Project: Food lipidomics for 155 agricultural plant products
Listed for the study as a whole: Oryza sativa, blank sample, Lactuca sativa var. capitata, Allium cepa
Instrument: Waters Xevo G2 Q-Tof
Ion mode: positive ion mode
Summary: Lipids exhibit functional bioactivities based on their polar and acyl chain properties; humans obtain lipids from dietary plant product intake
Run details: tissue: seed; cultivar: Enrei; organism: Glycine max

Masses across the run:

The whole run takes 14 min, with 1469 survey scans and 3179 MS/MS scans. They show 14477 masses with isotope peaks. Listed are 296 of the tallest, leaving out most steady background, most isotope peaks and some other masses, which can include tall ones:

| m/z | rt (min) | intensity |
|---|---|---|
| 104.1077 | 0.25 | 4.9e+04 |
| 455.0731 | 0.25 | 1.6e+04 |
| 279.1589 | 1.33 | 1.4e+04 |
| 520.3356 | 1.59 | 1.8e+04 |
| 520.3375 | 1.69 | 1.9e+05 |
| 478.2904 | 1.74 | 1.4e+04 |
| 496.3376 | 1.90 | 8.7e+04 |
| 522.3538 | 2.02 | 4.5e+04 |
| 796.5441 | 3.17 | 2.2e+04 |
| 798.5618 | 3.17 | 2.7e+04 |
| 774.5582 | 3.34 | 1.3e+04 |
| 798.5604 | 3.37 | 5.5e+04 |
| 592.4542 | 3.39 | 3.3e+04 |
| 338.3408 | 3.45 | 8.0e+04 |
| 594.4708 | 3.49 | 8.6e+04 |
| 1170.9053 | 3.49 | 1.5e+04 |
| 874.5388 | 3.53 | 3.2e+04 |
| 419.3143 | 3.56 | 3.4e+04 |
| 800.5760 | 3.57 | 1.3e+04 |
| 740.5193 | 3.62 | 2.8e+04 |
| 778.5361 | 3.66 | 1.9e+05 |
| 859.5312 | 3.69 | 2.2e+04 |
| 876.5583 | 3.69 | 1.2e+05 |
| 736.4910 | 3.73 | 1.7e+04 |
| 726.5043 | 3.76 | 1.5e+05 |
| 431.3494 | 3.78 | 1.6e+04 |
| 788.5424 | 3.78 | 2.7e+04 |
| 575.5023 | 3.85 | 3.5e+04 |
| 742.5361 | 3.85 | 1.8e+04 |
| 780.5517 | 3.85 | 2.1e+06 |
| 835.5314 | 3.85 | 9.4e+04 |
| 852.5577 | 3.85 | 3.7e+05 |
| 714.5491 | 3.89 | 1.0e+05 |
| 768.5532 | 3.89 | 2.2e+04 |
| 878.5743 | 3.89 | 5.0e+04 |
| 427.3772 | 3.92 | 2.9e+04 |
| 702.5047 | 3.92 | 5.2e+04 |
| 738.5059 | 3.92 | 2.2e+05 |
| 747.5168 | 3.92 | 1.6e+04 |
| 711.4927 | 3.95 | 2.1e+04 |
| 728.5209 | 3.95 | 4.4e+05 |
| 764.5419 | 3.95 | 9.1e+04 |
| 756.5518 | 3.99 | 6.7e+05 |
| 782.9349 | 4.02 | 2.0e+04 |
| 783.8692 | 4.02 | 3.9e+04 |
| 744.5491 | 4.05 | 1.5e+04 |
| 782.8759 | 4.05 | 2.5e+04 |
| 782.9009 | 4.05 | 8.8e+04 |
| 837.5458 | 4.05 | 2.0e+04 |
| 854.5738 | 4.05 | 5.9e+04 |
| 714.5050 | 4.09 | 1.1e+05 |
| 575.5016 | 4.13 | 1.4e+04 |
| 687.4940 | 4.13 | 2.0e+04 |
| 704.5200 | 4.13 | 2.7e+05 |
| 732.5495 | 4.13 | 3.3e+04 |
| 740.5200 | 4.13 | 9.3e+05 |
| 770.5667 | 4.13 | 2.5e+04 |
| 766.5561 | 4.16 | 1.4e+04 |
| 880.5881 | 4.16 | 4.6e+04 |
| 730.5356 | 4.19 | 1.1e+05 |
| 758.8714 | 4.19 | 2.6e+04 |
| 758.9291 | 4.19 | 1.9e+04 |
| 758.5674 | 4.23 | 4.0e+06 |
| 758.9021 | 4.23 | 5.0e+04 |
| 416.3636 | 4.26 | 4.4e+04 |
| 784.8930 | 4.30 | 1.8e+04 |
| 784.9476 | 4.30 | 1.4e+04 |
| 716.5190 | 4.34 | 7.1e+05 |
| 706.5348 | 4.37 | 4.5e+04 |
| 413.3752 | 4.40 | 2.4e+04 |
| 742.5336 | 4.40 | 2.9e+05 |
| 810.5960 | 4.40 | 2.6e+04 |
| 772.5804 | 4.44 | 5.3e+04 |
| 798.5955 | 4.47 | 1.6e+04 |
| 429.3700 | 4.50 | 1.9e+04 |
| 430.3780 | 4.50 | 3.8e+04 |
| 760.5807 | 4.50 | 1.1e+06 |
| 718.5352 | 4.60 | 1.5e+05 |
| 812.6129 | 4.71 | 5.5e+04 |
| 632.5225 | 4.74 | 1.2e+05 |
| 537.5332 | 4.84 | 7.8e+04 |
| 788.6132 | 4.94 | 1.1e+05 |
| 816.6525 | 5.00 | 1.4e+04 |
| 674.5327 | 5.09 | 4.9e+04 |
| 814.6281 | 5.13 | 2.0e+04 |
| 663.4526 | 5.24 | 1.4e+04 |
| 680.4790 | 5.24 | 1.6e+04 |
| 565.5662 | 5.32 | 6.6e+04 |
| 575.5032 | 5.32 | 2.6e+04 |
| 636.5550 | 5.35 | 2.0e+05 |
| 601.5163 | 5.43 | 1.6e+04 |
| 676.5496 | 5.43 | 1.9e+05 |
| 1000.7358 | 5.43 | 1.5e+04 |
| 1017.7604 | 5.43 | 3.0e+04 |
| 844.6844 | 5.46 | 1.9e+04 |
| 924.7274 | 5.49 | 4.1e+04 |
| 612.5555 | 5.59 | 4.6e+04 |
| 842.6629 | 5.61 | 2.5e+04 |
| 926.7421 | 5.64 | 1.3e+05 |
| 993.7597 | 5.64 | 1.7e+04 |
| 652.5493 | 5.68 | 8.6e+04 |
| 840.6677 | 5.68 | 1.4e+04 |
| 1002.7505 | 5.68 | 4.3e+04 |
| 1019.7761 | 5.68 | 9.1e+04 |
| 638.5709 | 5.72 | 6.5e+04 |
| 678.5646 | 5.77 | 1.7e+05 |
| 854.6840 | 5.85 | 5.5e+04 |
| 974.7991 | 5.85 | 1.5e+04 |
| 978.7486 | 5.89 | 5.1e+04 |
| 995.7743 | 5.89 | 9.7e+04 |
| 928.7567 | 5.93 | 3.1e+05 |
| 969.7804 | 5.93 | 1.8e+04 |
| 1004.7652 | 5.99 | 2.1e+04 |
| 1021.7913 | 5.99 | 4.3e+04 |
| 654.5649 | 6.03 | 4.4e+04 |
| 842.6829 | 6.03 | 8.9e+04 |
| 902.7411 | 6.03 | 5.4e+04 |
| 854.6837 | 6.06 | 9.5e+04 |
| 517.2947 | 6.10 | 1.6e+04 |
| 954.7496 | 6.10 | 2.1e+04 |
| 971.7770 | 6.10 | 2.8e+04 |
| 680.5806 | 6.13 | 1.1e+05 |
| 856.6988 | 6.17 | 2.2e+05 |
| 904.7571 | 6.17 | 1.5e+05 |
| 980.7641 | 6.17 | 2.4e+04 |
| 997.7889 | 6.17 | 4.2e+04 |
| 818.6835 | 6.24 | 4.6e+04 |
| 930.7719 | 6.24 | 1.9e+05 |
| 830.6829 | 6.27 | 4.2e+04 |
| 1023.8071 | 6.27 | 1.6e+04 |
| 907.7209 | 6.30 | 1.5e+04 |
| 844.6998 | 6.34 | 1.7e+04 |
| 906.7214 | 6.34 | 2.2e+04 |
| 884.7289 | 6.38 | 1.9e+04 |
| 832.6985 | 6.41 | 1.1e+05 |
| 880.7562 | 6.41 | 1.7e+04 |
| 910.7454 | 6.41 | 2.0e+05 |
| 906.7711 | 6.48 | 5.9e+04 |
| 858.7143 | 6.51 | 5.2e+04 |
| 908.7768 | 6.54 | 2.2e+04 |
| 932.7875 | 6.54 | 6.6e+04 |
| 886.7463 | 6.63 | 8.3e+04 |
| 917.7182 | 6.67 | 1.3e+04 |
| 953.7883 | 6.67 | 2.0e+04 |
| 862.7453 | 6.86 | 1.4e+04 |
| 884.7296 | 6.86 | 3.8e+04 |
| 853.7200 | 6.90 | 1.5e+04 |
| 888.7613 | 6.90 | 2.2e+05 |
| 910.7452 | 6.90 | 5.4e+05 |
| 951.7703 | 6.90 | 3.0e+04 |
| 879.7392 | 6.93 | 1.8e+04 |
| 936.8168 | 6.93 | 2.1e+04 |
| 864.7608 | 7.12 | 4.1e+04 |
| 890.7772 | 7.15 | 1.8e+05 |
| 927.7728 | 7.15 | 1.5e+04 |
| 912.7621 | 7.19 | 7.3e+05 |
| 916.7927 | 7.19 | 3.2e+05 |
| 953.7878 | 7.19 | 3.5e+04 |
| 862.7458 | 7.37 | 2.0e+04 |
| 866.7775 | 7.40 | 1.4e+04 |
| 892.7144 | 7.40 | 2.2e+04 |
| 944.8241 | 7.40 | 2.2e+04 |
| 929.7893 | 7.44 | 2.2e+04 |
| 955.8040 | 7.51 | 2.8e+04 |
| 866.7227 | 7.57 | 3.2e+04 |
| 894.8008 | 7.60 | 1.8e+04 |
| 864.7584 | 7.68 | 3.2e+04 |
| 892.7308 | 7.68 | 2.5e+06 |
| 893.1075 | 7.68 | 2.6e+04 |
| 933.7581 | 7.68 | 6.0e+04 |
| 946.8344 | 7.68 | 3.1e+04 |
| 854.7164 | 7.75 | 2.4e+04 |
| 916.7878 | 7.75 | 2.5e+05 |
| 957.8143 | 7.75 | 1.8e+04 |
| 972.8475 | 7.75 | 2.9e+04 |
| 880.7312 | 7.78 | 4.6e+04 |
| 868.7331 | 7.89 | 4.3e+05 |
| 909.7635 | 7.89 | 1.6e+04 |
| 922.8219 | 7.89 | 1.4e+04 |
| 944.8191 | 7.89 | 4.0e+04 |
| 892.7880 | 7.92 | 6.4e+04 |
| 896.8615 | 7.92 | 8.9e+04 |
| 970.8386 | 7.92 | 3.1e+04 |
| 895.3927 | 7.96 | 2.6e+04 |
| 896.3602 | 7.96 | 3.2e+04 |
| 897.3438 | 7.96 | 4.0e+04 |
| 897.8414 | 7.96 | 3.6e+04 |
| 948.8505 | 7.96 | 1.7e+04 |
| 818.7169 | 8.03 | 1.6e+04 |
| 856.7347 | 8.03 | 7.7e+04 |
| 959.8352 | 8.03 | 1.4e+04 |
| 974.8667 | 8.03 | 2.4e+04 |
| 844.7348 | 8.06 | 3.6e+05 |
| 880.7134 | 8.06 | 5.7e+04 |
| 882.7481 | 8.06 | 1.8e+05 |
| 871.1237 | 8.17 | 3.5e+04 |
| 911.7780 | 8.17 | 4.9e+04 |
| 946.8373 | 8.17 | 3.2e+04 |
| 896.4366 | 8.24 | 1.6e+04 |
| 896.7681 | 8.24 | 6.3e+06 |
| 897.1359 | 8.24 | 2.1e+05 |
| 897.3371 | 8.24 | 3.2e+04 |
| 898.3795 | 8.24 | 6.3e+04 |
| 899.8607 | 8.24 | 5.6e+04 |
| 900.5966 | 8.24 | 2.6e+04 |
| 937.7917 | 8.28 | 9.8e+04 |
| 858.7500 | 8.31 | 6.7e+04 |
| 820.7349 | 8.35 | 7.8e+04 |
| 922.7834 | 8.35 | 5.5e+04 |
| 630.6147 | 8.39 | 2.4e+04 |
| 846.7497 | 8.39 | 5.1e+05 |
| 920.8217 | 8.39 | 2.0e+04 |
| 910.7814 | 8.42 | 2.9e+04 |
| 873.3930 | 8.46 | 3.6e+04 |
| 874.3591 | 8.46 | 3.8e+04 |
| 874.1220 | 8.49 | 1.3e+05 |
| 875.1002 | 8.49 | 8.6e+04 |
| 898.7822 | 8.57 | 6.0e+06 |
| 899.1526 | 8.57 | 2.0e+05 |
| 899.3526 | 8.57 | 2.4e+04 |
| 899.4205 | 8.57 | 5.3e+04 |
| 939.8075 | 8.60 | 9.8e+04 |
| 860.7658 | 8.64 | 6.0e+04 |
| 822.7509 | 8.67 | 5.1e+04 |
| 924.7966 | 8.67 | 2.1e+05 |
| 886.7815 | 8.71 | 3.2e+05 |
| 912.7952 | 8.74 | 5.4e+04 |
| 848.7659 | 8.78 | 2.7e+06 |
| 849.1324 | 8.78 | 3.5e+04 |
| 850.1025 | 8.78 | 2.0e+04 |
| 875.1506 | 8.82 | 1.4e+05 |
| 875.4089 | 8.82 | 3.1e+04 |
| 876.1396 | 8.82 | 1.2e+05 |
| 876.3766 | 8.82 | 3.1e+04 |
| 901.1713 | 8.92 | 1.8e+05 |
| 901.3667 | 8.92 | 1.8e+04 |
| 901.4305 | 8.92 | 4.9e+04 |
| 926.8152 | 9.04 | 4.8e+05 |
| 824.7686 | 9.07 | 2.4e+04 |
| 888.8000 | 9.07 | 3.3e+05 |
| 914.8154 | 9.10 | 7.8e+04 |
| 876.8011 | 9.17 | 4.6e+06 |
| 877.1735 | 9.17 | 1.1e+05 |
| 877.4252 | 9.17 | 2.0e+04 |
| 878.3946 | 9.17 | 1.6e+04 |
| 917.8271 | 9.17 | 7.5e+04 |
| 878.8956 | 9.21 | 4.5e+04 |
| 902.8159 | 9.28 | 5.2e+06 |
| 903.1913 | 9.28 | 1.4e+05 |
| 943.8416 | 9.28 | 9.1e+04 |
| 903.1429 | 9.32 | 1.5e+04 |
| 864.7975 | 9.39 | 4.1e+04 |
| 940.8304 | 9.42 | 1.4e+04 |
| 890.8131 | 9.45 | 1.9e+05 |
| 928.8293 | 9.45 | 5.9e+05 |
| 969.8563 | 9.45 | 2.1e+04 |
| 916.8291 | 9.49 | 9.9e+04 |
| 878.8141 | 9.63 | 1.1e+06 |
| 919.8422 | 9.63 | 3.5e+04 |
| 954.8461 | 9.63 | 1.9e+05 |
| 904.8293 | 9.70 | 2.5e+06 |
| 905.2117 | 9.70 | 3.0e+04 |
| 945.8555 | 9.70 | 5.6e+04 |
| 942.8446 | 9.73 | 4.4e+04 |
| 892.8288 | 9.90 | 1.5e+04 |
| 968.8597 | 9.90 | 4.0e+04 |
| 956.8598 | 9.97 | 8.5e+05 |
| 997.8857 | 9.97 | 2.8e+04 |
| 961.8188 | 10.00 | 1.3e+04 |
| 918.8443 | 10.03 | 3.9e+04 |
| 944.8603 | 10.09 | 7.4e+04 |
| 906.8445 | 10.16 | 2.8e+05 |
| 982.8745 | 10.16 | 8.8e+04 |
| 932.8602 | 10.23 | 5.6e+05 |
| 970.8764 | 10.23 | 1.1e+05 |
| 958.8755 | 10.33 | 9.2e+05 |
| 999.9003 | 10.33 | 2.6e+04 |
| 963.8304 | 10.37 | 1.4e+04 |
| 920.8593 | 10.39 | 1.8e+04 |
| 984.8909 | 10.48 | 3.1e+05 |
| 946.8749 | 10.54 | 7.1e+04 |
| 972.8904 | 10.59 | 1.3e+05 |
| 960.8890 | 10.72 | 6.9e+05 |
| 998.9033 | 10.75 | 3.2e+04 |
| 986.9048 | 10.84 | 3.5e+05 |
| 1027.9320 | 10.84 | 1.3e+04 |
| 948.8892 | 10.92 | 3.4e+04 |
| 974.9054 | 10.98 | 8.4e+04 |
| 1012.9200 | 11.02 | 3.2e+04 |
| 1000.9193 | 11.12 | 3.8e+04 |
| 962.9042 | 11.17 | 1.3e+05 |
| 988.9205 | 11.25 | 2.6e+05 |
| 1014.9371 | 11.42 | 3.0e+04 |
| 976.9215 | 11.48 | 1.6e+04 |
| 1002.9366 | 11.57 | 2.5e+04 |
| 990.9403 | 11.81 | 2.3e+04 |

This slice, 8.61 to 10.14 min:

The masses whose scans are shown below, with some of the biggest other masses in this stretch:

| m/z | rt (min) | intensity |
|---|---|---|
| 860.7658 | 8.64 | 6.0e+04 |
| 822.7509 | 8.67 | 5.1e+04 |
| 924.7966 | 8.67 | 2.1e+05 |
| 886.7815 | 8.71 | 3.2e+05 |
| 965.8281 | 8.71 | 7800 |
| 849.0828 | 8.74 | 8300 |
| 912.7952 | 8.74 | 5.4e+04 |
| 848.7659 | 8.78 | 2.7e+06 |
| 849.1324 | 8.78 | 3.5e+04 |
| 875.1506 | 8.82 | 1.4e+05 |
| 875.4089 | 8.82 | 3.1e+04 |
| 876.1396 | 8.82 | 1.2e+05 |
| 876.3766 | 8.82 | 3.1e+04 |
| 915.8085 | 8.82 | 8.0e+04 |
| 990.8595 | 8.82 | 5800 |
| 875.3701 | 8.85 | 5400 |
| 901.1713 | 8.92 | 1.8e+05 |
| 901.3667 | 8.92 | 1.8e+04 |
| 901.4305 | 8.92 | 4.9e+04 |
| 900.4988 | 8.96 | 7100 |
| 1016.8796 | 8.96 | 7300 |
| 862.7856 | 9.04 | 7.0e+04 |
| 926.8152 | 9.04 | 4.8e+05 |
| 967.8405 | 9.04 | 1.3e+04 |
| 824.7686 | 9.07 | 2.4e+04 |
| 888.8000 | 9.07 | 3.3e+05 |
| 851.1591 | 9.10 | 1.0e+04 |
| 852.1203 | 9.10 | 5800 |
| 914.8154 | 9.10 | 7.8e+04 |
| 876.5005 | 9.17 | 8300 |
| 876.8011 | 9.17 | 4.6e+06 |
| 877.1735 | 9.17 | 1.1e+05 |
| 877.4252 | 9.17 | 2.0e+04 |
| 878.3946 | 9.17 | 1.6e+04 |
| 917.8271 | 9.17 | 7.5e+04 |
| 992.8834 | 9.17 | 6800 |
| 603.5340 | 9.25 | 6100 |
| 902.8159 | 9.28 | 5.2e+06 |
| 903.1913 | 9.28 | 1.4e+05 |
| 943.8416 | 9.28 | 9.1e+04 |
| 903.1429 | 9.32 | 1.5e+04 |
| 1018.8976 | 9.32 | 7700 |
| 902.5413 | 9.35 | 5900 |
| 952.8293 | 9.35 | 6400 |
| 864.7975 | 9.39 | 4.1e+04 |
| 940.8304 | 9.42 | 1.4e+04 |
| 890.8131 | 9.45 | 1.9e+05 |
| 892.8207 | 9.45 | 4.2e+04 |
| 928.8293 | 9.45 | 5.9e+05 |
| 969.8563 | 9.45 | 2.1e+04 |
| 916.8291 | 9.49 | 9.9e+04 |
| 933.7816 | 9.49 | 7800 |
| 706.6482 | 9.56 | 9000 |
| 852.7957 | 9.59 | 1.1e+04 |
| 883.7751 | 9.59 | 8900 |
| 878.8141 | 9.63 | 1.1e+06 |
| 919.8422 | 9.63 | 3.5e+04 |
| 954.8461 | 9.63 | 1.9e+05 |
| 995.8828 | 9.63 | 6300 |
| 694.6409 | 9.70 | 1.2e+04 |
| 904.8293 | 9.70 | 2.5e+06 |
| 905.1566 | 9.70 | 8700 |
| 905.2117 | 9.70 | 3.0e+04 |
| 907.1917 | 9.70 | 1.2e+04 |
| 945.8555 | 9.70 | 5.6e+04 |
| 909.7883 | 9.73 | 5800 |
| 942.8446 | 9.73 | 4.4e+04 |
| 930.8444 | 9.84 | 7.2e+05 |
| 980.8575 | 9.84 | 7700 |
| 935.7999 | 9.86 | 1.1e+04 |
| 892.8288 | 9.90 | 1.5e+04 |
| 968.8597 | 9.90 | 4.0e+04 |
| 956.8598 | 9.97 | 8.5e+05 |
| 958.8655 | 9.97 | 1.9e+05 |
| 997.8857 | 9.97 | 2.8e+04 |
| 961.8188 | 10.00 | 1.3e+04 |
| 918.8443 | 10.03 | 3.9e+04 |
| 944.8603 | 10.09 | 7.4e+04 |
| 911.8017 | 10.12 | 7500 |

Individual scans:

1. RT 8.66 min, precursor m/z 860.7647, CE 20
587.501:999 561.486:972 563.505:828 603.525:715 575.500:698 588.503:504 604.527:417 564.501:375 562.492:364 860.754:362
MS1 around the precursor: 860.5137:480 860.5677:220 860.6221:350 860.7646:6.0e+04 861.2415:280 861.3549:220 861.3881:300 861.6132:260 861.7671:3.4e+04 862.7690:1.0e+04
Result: Ion formula C54H102NO6+; adduct and structure open. Class: Glycerolipids.
Peaks: 604.527 = C38H70NO4+; 603.525 = C38H69NO4+•; 587.501 = C38H67O4+; 575.500 = C37H67O4+; 564.501 = C35H66NO4+; 563.505 = C36H67O4+; 562.492 = C36H66O4+•; 561.486 = C36H65O4+

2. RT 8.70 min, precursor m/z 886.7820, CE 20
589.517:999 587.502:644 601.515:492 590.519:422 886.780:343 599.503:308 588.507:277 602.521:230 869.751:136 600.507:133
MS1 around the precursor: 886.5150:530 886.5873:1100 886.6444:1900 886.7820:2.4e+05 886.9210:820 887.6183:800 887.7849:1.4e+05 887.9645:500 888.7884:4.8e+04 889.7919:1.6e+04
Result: Lipid: TG 53:4 (C56H100O6, [M+NH4]+). Sum composition; the individual chains are not resolved.
Peaks: 886.780 = C56H104NO6+ (precursor); 601.515 = C39H69O4+; 599.503 = C39H67O4+; 589.517 = C38H69O4+; 587.502 = C38H67O4+

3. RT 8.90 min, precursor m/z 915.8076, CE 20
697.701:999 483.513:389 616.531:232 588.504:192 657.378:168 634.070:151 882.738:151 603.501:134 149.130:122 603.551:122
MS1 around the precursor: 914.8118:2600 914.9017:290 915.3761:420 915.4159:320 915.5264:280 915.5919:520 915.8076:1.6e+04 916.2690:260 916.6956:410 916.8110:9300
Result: Ion formula C57H107N2O6+; adduct and structure open. Another ion of the same compound would help confirm this.
Peaks: 697.701 = C47H89N2O+; 616.531 = C39H70NO4+; 603.501 = C38H67O5+; 483.513 = C32H67O2+

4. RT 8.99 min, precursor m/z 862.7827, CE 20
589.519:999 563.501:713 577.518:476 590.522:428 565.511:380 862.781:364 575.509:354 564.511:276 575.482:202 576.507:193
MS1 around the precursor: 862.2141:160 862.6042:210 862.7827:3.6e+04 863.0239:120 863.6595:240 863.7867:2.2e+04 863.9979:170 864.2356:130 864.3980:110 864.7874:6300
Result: Ion formula C54H104NO6+; adduct and structure open.
Peaks: 862.781 = C54H104NO6+ (precursor); 589.519 = C38H69O4+; 577.518 = C37H69O4+; 563.501 = C36H67O4+

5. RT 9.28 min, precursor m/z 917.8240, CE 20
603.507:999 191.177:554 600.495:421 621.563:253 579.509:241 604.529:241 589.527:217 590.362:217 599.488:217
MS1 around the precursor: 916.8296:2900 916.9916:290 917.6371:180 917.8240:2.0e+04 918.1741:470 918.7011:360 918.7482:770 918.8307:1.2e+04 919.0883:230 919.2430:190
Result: Ion formula C57H109N2O6+; adduct and structure open. Another ion of the same compound would help confirm this.
Peaks: 604.529 = C38H70NO4+; 603.507 = C37H67N2O4+; 579.509 = C35H67N2O4+

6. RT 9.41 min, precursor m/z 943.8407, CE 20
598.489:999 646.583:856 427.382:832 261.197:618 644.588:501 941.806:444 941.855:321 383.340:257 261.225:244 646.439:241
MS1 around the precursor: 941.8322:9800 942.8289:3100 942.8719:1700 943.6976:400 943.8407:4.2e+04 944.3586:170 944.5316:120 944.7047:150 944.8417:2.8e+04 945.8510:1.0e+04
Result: Ion formula C59H111N2O6+; adduct and structure open. Another ion of the same compound would help confirm this.
Peaks: 644.588 = C41H76N2O3+•; 427.382 = C29H49NO+•; 383.340 = C26H43N2+; 261.197 = C16H25N2O+

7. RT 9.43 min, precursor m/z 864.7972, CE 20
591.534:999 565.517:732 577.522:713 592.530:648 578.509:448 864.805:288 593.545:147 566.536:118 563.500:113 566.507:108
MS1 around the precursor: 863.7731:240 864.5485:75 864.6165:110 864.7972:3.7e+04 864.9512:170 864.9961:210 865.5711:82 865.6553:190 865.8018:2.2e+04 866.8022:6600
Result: Ion formula C54H106NO6+; adduct and structure open.
Peaks: 864.805 = C54H106NO6+ (precursor); 592.530 = C37H70NO4+; 591.534 = C38H71O4+; 577.522 = C37H69O4+; 565.517 = C36H69O4+; 563.500 = C36H67O4+

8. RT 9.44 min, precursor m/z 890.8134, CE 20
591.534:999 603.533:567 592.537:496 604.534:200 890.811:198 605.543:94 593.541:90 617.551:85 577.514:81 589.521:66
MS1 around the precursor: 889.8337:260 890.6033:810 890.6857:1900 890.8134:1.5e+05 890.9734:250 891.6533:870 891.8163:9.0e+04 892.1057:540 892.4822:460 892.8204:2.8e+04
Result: triacylglycerol; TG 53:2; C56H104O6; [M+NH4]+.
Peaks: 890.811 = C56H108NO6+ (precursor); 617.551 = C40H73O4+; 603.533 = C39H71O4+; 591.534 = C38H71O4+; 589.521 = C38H69O4+

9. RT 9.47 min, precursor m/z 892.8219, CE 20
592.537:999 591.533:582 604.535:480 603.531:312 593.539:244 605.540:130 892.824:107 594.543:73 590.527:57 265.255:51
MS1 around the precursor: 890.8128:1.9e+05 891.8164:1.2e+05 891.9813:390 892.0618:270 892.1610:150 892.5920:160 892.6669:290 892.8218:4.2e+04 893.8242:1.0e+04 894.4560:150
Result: Ion formula C56H108NO6+; adduct and structure open. What was isolated is the M+2 isotope of that ion.

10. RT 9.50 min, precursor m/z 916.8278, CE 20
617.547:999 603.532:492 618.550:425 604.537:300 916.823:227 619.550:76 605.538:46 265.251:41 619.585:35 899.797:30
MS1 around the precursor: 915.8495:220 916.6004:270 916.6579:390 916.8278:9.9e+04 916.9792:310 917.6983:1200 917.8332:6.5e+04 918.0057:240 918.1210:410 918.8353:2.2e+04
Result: Level 3: TG 55:3 | C58H106O6 | [M+NH4]+.
Peaks: 916.823 = C58H110NO6+ (precursor); 617.547 = C40H73O4+; 603.532 = C39H71O4+; 265.251 = C18H33O+

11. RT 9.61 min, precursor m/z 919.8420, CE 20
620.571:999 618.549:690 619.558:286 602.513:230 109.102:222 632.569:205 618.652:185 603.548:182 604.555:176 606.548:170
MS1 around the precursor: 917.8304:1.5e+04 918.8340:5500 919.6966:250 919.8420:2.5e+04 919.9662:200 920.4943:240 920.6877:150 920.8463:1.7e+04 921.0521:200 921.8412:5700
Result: Ion formula C57H111N2O6+; adduct and structure open. Another ion of the same compound would help confirm this.
Peaks: 619.558 = C35H75N2O6+; 618.652 = C42H84NO+; 618.549 = C39H72NO4+; 606.548 = C38H72NO4+; 603.548 = C38H71N2O3+; 109.102 = C8H13+

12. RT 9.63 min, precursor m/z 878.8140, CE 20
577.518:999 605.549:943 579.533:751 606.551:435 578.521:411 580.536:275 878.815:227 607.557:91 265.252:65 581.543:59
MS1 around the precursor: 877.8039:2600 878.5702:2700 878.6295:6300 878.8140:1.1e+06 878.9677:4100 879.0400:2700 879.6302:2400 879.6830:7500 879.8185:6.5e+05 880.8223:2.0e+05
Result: triacylglycerol; TG 52:1; C55H104O6; [M+NH4]+. Sum composition; the individual chains are not resolved.
Peaks: 878.815 = C55H108NO6+ (precursor); 605.549 = C39H73O4+; 579.533 = C37H71O4+; 577.518 = C37H69O4+; 265.252 = C18H33O+

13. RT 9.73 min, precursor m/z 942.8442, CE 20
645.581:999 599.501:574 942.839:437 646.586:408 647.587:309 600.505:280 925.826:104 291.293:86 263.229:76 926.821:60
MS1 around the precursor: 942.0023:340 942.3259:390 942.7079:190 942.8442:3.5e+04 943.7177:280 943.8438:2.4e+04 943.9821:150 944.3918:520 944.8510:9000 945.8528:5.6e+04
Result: Ion formula C60H112NO6+; adduct and structure open.
Peaks: 942.839 = C60H112NO6+ (precursor); 926.821 = C59H108NO6+; 925.826 = C60H109O6+; 645.581 = C42H77O4+; 599.501 = C39H67O4+

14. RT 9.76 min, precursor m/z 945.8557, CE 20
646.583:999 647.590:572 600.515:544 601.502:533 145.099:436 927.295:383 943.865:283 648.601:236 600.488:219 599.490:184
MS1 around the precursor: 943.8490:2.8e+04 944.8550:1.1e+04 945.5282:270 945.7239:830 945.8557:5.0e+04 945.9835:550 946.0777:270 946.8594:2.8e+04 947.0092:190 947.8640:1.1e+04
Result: Ion formula C59H113N2O6+; adduct and structure open. Another ion of the same compound would help confirm this.
Peaks: 647.590 = C37H79N2O6+; 600.515 = C39H68O4+•

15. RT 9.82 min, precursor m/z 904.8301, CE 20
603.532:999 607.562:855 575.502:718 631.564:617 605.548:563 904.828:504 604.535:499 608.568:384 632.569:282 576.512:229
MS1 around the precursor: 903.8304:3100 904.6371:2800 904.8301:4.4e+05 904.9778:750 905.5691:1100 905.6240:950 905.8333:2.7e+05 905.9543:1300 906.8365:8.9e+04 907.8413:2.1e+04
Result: Lipid: TG 54:2 (C57H106O6, [M+NH4]+).
Peaks: 904.828 = C57H110NO6+ (precursor); 631.564 = C41H75O4+; 605.548 = C39H73O4+; 603.532 = C39H71O4+; 576.512 = C37H68O4+•; 575.502 = C37H67O4+

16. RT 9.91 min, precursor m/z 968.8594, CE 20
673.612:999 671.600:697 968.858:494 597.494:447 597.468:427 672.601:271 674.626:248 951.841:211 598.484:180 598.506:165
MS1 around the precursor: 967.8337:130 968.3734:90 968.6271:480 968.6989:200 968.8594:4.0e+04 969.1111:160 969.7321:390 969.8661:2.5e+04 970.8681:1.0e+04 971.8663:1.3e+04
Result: Ion formula C62H114NO6+; adduct and structure open. Class: Glycerolipids. This scan alone may not settle the call.
Peaks: 968.858 = C62H114NO6+ (precursor); 951.841 = C62H111O6+; 674.626 = C40H84NO6+; 673.612 = C44H81O4+; 671.600 = C44H79O4+; 598.506 = C35H68NO6+; 598.484 = C38H64NO4+

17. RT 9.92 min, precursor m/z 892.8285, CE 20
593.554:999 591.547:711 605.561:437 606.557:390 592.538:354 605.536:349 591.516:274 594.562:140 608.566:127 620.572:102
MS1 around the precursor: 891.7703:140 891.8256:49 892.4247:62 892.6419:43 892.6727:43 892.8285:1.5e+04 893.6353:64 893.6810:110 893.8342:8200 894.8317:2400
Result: Ion formula C56H110NO6+; adduct and structure open.
Peaks: 605.536 = C38H71NO4+•; 593.554 = C38H73O4+

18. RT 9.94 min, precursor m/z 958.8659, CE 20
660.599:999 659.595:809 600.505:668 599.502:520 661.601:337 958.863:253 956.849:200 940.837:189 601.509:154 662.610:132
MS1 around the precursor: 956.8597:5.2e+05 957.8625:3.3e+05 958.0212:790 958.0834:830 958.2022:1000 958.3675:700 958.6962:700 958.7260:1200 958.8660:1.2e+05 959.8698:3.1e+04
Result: Ion formula C61H114NO6+; adduct and structure open. What was isolated is the M+2 isotope of that ion.

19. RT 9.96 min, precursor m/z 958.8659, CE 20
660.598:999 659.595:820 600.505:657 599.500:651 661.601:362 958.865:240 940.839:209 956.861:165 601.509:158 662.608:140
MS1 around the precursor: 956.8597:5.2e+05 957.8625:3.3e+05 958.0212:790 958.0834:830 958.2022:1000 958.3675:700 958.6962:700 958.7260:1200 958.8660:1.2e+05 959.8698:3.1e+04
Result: Ion formula C61H114NO6+; adduct and structure open. What was isolated is the M+2 isotope of that ion.

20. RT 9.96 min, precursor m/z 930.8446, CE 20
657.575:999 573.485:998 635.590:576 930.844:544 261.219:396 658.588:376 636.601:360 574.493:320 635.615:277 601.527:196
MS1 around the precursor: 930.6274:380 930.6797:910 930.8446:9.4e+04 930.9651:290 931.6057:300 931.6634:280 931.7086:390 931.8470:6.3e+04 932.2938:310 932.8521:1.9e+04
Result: Ion formula C59H112NO6+; adduct and structure open.
Peaks: 930.844 = C59H112NO6+ (precursor); 658.588 = C43H78O4+•; 574.493 = C37H66O4+•; 573.485 = C37H65O4+

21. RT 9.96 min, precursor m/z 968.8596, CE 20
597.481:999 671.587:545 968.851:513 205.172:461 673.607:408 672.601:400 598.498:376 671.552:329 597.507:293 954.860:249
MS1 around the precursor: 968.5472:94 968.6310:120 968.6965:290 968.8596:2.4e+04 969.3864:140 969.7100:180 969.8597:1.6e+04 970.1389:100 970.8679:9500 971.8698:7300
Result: Formula: undetermined. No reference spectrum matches.

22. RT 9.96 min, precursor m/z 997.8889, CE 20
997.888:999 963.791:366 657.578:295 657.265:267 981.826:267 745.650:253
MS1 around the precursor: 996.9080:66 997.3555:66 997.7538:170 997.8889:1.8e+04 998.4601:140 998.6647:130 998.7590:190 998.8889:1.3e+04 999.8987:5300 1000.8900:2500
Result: Ion formula probably C63H117N2O6+. Another ion of the same compound would help confirm this.

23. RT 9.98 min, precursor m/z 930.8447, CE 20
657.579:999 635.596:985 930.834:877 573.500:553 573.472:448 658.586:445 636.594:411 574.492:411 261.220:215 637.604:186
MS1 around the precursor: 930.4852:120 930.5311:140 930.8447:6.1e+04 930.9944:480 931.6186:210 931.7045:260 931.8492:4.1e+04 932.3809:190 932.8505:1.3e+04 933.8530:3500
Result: Ion formula C59H112NO6+; adduct and structure open. This scan alone may not settle the call.
Peaks: 658.586 = C43H78O4+•; 657.579 = C43H77O4+; 636.594 = C40H78NO4+; 635.596 = C41H79O4+; 573.472 = C36H63NO4+•; 261.220 = C18H29O+

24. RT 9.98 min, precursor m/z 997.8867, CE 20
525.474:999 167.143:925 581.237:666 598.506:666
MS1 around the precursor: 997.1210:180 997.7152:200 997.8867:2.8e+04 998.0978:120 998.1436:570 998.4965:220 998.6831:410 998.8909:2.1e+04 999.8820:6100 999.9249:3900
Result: Ion formula C63H117N2O6+; adduct and structure open. Another ion of the same compound would help confirm this.

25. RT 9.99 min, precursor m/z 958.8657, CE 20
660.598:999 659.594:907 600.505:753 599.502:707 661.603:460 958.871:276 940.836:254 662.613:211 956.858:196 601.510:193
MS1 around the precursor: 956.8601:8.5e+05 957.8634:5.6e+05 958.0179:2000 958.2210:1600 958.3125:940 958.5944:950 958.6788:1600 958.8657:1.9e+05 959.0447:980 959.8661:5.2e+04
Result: Ion formula C61H114NO6+; adduct and structure open. What was isolated is the M+2 isotope of that ion.

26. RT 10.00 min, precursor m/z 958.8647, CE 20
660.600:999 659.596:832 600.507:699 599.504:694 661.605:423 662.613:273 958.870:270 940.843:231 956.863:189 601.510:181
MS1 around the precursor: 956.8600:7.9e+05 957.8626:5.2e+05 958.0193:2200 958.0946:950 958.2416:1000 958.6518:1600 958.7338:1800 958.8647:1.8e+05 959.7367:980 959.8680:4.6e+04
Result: Ion formula C61H114NO6+; adduct and structure open. What was isolated is the M+2 isotope of that ion.

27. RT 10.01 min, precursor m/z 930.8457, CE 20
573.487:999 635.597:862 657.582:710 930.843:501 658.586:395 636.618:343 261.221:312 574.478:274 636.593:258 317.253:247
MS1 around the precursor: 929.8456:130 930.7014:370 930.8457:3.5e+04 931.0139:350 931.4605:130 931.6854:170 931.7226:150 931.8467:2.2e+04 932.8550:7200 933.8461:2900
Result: Ion formula C59H112NO6+; adduct and structure open. Class: Glycerolipids. This scan alone may not settle the call.
Peaks: 930.843 = C59H112NO6+ (precursor); 658.586 = C43H78O4+•; 657.582 = C43H77O4+; 636.618 = C45H80O+•; 636.593 = C40H78NO4+; 635.597 = C41H79O4+; 573.487 = C37H65O4+; 261.221 = C18H29O+

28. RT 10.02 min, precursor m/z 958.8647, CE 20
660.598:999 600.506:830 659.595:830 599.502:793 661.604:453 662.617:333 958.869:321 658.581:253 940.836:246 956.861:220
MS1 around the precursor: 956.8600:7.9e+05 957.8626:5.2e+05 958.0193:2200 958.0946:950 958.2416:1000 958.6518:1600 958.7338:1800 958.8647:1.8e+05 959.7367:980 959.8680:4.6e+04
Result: Ion formula C61H114NO6+; adduct and structure open. What was isolated is the M+2 isotope of that ion.

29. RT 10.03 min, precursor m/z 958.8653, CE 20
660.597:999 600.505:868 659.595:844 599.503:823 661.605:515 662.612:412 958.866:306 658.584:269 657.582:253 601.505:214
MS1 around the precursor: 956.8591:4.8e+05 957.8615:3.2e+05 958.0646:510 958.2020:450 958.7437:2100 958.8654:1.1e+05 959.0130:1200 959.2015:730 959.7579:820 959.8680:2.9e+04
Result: Ion formula C61H114NO6+; adduct and structure open. What was isolated is the M+2 isotope of that ion.

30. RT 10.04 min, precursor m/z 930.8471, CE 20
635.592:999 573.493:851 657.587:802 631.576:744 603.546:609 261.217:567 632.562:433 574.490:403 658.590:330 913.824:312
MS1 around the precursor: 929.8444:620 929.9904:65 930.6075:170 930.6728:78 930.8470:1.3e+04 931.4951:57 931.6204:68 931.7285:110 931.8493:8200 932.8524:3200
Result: Ion formula C59H112NO6+; adduct and structure open. Class: Glycerolipids.
Peaks: 913.824 = C59H109O6+; 632.562 = C40H74NO4+

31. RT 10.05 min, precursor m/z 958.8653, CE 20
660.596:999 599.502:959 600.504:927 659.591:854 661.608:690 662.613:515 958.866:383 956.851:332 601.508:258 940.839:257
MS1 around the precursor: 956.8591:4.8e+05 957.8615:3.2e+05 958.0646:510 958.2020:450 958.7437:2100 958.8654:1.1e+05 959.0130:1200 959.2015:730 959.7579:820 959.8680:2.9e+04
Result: Ion formula C61H114NO6+; adduct and structure open. What was isolated is the M+2 isotope of that ion.

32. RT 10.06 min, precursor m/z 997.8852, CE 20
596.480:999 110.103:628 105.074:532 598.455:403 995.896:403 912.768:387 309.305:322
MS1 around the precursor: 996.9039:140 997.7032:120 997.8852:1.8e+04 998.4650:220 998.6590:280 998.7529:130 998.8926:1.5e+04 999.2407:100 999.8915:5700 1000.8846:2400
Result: Ion formula C63H117N2O6+; adduct and structure open. Another ion of the same compound would help confirm this.

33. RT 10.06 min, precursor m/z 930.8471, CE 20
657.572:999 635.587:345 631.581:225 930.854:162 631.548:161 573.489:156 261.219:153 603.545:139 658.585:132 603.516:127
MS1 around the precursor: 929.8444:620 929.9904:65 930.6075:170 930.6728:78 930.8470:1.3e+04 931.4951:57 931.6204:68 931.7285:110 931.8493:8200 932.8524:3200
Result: Ion formula probably C59H112NO6+.
Peaks: 930.854 = C59H112NO6+ (precursor); 658.585 = C43H78O4+•; 657.572 = C42H75NO4+•; 573.489 = C37H65O4+

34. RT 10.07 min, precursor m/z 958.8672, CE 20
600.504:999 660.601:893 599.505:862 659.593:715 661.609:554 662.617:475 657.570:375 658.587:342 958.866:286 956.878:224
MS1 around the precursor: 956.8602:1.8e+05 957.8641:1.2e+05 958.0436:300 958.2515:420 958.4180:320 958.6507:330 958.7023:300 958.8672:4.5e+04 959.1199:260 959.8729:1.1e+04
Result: Ion formula C61H114NO6+; adduct and structure open. What was isolated is the M+2 isotope of that ion.

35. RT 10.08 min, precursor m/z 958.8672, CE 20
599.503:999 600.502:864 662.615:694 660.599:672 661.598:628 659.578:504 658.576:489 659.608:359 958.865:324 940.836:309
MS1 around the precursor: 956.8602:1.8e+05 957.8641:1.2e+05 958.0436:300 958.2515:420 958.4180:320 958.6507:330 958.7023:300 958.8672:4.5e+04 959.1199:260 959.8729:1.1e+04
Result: Ion formula C61H114NO6+; adduct and structure open. Class: Glycerolipids. What was isolated is the M+2 isotope of that ion.

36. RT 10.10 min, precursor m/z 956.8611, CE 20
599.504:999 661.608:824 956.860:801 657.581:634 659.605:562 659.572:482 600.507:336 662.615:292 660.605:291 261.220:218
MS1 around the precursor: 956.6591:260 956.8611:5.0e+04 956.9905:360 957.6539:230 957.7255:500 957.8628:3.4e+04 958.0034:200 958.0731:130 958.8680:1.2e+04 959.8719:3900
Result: Ion formula C61H114NO6+; adduct and structure open.
Peaks: 956.860 = C61H114NO6+ (precursor); 660.605 = C43H80O4+•; 657.581 = C43H77O4+; 599.504 = C39H67O4+; 261.220 = C18H29O+

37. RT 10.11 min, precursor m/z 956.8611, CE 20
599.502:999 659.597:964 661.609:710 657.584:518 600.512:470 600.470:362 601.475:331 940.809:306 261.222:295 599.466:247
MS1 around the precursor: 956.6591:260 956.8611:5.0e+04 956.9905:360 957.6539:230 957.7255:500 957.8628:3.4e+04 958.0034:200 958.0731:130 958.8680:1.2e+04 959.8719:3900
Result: Level 3: TG 58:4 | C61H110O6 | [M+NH4]+.
Peaks: 661.609 = C43H81O4+; 659.597 = C43H79O4+; 657.584 = C43H77O4+; 600.512 = C39H68O4+•; 599.502 = C39H67O4+; 261.222 = C18H29O+

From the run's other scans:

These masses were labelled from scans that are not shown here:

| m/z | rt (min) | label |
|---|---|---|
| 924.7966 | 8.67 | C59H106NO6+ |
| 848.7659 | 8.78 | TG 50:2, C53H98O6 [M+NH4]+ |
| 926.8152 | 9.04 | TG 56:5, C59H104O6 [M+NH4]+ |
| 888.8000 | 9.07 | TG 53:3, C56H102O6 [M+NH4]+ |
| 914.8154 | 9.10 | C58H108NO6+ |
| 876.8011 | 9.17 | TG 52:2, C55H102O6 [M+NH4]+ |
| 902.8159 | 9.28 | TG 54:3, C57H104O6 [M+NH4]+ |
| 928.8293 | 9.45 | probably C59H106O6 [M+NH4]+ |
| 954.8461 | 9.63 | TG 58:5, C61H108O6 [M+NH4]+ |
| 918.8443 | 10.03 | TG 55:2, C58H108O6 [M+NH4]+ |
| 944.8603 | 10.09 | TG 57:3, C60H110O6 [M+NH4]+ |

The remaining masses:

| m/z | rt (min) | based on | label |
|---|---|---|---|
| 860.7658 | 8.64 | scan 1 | C54H102NO6+ |
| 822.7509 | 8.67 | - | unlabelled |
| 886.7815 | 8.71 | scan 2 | TG 53:4, C56H100O6 [M+NH4]+ |
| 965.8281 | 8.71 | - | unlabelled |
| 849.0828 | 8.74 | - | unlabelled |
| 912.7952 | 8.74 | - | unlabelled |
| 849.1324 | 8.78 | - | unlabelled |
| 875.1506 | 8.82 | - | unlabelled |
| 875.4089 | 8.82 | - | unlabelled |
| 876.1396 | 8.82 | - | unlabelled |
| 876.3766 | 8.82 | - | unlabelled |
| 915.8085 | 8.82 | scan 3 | probably C57H107N2O6+ |
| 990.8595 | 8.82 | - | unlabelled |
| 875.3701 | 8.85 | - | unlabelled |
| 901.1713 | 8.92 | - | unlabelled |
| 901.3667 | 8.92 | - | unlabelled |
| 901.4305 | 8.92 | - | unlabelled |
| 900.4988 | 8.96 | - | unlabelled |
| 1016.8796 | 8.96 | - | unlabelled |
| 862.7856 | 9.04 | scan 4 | C54H104NO6+ |
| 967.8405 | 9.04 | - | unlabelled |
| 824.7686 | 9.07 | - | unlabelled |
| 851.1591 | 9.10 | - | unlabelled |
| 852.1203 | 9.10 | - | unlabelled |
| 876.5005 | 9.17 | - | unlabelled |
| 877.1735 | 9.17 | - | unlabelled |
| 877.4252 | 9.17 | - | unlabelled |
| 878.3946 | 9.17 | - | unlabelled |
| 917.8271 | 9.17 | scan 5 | probably C57H109N2O6+ |
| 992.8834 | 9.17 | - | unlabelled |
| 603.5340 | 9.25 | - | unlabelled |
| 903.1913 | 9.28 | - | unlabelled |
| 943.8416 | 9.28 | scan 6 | probably C59H111N2O6+ |
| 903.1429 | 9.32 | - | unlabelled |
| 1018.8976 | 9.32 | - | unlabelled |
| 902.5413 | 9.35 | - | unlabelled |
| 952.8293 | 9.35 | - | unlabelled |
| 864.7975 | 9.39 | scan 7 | C54H106NO6+ |
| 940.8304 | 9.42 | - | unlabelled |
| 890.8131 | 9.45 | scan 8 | TG 53:2, C56H104O6 [M+NH4]+ |
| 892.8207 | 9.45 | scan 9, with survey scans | probably an isotope peak of 890.8131 |
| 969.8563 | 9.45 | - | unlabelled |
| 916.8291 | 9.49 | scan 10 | TG 55:3, C58H106O6 [M+NH4]+ |
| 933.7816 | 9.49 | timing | probably [M+Na]+ of the molecule that gives 928.8293 (C59H106O6) |
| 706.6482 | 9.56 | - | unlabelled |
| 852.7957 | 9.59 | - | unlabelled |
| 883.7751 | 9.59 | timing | probably [M+Na]+ of the molecule that gives 878.8141 (TG 52:1) |
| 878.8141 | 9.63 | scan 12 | TG 52:1, C55H104O6 [M+NH4]+ |
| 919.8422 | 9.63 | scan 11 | probably C57H111N2O6+ |
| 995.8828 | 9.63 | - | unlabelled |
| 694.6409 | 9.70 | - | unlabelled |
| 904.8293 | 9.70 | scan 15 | TG 54:2, C57H106O6 [M+NH4]+ |
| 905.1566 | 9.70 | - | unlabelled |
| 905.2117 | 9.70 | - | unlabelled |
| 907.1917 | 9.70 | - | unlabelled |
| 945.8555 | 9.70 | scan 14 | probably C59H113N2O6+ |
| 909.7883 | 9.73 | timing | probably [M+Na]+ of the molecule that gives 904.8293 (TG 54:2) |
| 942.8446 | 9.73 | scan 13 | C60H112NO6+ |
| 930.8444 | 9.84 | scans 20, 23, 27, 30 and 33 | C59H112NO6+ |
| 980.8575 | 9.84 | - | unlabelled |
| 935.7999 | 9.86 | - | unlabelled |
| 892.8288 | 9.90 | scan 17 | C56H110NO6+ |
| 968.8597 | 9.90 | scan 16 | probably C62H114NO6+ |
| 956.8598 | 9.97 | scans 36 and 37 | TG 58:4, C61H110O6 [M+NH4]+ |
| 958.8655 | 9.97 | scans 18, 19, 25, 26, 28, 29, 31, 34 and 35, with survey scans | probably an isotope peak of 956.8598 |
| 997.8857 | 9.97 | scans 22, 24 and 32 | tentatively C63H117N2O6+ |
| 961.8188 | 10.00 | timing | probably [M+Na]+ of the molecule that gives 956.8598 (TG 58:4) |
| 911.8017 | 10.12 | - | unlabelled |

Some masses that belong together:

- At 9.45 min, 2 masses probably come from one molecule, C59H106O6: 928.8293 [M+NH4]+ and 933.7816 [M+Na]+.
- At 9.63 min, 2 masses probably come from one molecule, TG 52:1 (C55H104O6): 878.8141 [M+NH4]+ and 883.7751 [M+Na]+.
- At 9.70 min, 2 masses probably come from one molecule, TG 54:2 (C57H106O6): 904.8293 [M+NH4]+ and 909.7883 [M+Na]+.
- At 9.97 min, 2 masses probably come from one molecule, TG 58:4 (C61H110O6): 956.8598 [M+NH4]+ and 961.8188 [M+Na]+.